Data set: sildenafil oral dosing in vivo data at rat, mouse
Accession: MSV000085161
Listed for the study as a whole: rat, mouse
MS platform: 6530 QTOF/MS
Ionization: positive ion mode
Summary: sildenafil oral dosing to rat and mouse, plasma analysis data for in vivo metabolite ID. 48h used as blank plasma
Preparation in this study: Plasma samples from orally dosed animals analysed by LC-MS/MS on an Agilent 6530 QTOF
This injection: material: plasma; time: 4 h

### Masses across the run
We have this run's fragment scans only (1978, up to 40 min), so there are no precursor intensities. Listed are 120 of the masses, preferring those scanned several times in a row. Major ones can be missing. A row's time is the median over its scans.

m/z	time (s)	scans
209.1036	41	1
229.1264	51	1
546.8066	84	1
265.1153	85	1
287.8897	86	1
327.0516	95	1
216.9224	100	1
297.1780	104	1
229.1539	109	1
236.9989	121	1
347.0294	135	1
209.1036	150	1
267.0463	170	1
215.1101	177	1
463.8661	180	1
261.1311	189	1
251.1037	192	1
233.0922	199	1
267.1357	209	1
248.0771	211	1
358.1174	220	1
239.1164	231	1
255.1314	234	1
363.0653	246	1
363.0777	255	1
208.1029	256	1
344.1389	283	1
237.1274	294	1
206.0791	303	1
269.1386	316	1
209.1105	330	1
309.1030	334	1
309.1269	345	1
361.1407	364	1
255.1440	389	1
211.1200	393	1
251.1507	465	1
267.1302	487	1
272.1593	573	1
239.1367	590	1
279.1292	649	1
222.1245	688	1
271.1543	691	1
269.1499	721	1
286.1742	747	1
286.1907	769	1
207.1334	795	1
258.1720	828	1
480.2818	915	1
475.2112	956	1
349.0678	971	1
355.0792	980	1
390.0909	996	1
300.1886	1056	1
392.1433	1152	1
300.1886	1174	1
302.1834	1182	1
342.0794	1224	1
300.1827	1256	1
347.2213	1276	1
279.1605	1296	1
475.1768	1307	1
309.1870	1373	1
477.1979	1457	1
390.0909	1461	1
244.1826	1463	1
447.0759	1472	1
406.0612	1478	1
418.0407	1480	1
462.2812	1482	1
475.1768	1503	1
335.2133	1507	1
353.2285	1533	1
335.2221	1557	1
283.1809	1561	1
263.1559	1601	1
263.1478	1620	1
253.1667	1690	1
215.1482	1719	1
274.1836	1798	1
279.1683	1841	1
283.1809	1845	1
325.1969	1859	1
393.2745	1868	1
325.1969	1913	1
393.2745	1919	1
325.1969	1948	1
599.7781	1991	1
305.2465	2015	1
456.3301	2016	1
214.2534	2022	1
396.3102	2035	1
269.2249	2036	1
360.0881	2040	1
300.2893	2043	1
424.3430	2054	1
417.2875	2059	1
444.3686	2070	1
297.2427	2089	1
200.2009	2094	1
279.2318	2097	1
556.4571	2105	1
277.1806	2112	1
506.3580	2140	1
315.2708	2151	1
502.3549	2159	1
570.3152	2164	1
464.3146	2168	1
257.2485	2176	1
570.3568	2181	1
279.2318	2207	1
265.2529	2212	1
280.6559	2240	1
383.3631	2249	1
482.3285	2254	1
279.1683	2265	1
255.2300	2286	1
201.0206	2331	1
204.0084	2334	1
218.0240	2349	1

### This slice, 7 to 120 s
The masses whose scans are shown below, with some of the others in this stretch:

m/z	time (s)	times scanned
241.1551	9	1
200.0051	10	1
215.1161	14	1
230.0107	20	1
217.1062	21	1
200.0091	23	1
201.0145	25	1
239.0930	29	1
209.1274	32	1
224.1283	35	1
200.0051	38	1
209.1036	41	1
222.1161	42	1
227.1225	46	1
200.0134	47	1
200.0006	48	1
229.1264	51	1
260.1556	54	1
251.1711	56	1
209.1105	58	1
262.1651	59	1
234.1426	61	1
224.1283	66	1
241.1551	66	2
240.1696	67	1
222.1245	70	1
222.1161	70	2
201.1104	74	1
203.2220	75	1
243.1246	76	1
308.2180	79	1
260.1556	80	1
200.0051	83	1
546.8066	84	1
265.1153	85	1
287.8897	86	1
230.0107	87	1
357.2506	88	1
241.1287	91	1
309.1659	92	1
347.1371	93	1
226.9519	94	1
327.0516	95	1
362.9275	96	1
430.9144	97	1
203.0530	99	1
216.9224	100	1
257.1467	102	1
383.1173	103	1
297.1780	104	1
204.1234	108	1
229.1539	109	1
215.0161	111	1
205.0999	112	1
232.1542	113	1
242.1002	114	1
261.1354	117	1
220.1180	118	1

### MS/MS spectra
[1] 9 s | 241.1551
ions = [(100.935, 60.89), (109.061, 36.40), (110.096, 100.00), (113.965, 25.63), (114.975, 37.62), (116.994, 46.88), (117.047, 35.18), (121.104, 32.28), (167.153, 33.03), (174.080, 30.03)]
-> Ion formula probably C12H21N2O3+. This scan alone may not settle the call. Some main peaks are unassigned, so the spectrum may be mixed.

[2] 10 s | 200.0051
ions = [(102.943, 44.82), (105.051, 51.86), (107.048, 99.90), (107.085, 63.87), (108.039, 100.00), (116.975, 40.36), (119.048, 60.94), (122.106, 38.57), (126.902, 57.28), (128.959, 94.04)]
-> Unassigned.

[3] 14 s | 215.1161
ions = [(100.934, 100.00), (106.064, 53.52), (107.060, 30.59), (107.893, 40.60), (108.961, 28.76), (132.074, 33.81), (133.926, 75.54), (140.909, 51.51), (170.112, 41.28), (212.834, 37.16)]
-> Low-mass fragments fit 107.060 C6H7N2+.

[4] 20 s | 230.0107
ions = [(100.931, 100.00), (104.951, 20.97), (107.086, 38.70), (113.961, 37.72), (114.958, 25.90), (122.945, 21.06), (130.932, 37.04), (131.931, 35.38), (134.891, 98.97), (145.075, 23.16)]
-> No confident match or formula.

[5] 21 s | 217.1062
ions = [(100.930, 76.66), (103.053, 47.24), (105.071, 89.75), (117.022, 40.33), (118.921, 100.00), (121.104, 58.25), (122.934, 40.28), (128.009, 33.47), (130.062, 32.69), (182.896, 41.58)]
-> No confident match or formula.

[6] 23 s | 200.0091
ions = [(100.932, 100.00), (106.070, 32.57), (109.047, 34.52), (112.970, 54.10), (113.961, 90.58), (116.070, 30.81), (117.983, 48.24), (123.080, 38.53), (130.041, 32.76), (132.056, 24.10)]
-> Unknown.

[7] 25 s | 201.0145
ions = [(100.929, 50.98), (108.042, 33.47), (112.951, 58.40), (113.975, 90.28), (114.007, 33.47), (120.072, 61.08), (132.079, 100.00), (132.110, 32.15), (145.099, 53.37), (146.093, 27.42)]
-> No annotation.

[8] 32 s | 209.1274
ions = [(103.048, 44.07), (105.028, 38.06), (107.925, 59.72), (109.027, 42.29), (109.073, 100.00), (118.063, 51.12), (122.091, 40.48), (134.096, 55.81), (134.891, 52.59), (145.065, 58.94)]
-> Mass differences fit C2H5NO2 to 134.096.

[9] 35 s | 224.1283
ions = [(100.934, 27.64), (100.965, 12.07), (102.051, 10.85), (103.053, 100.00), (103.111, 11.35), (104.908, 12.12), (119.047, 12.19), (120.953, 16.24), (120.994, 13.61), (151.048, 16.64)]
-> Ion formula probably C12H18NO3+. Some main peaks are unassigned, so the spectrum may be mixed.

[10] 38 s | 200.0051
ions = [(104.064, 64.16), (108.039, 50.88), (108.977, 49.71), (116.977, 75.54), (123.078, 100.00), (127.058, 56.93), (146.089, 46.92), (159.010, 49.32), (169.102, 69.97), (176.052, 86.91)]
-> No confident match or formula.

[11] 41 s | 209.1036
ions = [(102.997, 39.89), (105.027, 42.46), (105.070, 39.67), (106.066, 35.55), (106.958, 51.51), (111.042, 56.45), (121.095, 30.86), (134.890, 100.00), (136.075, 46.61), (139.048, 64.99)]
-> Low-mass fragments fit 105.070 C8H9+.

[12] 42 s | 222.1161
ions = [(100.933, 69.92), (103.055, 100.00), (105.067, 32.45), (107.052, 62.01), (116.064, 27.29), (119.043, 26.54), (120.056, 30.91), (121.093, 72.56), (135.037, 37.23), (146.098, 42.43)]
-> Unassigned.

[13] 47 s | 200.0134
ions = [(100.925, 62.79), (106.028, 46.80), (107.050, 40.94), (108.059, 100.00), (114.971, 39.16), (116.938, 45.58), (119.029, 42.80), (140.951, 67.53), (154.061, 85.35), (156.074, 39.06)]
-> Low-mass fragments fit 106.028 C6H4NO+.

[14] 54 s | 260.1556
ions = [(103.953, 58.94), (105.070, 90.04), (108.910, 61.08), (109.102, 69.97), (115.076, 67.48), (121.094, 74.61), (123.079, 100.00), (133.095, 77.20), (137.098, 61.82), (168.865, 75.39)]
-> Unassigned.

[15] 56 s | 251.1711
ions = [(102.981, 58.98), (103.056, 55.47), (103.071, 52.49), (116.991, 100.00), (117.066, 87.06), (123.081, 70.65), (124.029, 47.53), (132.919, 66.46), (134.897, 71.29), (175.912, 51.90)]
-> Low-mass fragments fit 117.066 C4H9N2O2+.

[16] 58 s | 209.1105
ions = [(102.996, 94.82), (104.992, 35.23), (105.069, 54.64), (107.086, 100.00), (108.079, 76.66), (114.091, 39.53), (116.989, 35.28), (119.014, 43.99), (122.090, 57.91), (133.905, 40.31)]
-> Low-mass fragments fit 107.086 C8H11+.

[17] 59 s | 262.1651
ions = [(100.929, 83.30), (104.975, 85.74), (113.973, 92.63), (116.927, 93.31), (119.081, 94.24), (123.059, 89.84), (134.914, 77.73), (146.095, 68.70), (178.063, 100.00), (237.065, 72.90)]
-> Unassigned.

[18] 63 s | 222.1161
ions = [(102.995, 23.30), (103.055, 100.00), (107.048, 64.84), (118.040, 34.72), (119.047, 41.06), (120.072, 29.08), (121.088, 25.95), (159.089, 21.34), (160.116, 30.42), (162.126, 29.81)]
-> No confident match or formula.

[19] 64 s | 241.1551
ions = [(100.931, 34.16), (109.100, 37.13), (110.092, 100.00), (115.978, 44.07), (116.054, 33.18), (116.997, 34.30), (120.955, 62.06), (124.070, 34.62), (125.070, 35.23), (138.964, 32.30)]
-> Ion formula probably C12H21N2O3+. This scan alone may not settle the call. Some main peaks are unassigned, so the spectrum may be mixed.

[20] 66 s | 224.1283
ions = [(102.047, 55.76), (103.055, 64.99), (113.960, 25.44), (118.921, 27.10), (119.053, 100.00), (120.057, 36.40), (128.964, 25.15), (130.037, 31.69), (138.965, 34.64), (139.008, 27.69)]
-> Ion formula probably C12H18NO3+. Some main peaks are unassigned, so the spectrum may be mixed.

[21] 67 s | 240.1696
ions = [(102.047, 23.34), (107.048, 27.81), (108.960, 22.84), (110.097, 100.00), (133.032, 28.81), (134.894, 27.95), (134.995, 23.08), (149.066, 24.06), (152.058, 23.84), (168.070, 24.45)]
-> Low-mass fragments fit 110.097 C7H12N+.

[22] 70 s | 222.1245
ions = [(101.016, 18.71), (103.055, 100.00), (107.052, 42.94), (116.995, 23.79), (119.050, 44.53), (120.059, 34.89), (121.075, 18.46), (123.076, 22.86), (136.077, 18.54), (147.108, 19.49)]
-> Unknown.

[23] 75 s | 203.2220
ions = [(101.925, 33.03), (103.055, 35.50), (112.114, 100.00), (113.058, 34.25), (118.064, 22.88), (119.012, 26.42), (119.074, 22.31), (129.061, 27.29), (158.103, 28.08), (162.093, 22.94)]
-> No confident match or formula.

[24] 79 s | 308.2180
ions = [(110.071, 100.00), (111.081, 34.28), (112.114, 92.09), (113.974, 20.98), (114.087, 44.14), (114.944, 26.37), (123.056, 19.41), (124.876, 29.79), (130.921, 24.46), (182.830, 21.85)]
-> Unknown.

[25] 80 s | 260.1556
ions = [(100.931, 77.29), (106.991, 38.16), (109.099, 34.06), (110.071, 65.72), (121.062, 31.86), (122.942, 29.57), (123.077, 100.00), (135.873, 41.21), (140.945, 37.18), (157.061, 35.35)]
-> Low-mass fragments fit 110.071 C5H8N3+. Possible markers: 110.071 (histidine immonium).

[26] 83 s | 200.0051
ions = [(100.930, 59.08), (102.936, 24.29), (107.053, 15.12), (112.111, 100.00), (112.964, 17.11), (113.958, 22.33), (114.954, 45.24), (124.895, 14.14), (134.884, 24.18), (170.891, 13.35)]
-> Likely inorganic or metal-containing ion. Estimated probability 0.65.

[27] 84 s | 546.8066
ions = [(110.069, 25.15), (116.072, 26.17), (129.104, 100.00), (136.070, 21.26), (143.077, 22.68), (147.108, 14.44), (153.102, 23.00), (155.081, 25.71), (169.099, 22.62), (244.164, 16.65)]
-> Low-mass fragments fit 155.081 C7H11N2O2+.

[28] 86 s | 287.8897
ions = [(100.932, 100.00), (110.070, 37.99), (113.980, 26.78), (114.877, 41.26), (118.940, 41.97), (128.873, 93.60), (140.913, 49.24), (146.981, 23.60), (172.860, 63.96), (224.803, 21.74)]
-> Likely inorganic or metal-containing ion. Estimated probability 0.65.

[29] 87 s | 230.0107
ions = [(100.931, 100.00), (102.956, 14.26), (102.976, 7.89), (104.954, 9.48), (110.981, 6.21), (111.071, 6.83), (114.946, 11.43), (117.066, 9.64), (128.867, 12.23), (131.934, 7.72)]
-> Likely inorganic or metal-containing ion. Estimated probability 0.65.

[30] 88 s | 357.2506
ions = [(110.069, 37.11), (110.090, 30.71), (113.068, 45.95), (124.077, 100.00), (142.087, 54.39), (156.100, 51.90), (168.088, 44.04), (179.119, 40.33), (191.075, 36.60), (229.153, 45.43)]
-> Low-mass fragments fit 142.087 C7H12NO2+.

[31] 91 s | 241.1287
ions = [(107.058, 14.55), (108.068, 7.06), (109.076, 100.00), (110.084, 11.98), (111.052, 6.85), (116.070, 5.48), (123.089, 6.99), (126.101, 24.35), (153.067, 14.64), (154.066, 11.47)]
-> Low-mass fragments fit 116.070 C5H10NO2+, 109.076 C6H9N2+.

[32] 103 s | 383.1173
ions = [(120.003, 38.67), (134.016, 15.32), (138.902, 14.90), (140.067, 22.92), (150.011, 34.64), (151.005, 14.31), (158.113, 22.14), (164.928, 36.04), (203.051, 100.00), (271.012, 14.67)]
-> No confident match or formula.

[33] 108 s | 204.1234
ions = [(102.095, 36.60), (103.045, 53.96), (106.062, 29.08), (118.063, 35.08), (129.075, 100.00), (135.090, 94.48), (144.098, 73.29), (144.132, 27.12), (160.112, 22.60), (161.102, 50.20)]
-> Ion formula probably C9H18NO4+. Some main peaks are unassigned, so the spectrum may be mixed.

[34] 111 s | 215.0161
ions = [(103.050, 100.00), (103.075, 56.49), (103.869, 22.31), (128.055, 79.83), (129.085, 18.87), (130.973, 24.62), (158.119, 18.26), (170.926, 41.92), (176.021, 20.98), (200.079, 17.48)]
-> No annotation.

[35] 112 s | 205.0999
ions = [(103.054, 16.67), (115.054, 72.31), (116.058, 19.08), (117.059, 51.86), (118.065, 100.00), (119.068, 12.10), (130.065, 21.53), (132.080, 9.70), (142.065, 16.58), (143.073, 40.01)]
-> Ion C11H13N2O2+, likely [M+H]+ of C11H12N2O2; structure open. Estimated probability 0.85. Likely class: Indoles and derivatives.
Peak assignments: 143.073: C10H9N+• | 142.065: C10H8N+ loss of CH5NO2 | 132.080: C9H10N+ loss of C2H3NO2 | 130.065: C9H8N+ loss of C2H5NO2 | 118.065: C8H8N+ loss of C3H5NO2 | 115.054: C9H7+ loss of C2H6N2O2 | 103.054: C8H7+
Possible structures for C11H12N2O2 [M+H]+ (probability): Tryptophan, NC(Cc1c[nH]c2ccccc12)C(=O)O (15%) | something else (85%)

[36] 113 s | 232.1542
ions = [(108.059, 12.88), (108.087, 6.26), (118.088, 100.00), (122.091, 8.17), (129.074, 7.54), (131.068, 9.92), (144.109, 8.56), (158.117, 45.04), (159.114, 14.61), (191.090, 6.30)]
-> The ion is C11H22NO4+. This scan alone may not settle the call.

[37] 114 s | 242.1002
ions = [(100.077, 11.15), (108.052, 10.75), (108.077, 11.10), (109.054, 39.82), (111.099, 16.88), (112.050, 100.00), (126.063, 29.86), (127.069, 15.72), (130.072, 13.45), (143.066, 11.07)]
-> Ion formula probably C9H17NNaO5+. This ion alone may not settle the call.

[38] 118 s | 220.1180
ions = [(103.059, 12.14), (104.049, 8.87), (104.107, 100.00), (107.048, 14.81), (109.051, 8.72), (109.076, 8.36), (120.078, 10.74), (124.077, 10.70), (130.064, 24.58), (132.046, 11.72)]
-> Ion formula probably C9H18NO5+. Estimated probability 0.57.
Peak assignments: 104.107: C5H14NO+ | 104.049: C7H6N+

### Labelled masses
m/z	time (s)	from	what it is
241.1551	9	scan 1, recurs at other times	tentatively C12H21N2O3+ (the spectrum may be mixed) (perhaps background, or a peak's tail)
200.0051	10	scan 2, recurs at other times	unassigned (perhaps background, or a peak's tail)
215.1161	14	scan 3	unassigned
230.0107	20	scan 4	unassigned
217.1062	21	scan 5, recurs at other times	unassigned (perhaps background, or a peak's tail)
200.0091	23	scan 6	unassigned
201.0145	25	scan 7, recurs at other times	unassigned (perhaps background, or a peak's tail)
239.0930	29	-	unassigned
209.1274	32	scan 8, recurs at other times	unassigned (perhaps background, or a peak's tail)
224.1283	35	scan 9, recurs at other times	tentatively C12H18NO3+ (the spectrum may be mixed) (perhaps background, or a peak's tail)
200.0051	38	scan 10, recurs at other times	unassigned (perhaps background, or a peak's tail)
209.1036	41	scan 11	unassigned
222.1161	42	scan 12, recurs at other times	unassigned (perhaps background, or a peak's tail)
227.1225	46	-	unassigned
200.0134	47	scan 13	unassigned
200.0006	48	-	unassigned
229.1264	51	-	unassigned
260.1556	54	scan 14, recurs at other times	unassigned (perhaps background, or a peak's tail)
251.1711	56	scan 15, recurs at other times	unassigned (perhaps background, or a peak's tail)
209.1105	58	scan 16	unassigned
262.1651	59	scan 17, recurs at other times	unassigned (perhaps background, or a peak's tail)
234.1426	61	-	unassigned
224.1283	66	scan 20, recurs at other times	tentatively C12H18NO3+ (the spectrum may be mixed) (perhaps background, or a peak's tail)
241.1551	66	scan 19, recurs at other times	tentatively C12H21N2O3+ (the spectrum may be mixed) (perhaps background, or a peak's tail)
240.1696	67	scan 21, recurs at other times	unassigned (perhaps background, or a peak's tail)
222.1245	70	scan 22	unassigned
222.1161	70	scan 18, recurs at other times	unassigned (perhaps background, or a peak's tail)
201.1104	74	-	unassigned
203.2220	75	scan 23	unassigned
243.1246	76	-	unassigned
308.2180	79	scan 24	unassigned
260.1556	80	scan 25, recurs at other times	unassigned (perhaps background, or a peak's tail)
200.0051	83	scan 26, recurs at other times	probably an inorganic or metal-containing ion (perhaps background, or a peak's tail)
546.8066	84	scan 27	unassigned
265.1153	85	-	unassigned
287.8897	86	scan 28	probably an inorganic or metal-containing ion
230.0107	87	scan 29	probably an inorganic or metal-containing ion
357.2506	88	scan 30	unassigned
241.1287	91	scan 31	unassigned
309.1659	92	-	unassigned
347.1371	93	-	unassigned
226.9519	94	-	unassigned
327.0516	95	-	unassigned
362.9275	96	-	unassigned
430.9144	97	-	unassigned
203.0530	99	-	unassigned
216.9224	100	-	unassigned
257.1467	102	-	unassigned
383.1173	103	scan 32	unassigned
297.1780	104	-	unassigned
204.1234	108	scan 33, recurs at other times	tentatively C9H18NO4+ (the spectrum may be mixed) (perhaps background, or a peak's tail)
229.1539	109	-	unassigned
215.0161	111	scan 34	unassigned
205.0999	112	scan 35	probably C11H12N2O2 [M+H]+
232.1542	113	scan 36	probably C11H22NO4+
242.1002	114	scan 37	tentatively C9H17NNaO5+
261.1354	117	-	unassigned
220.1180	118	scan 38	tentatively C9H18NO5+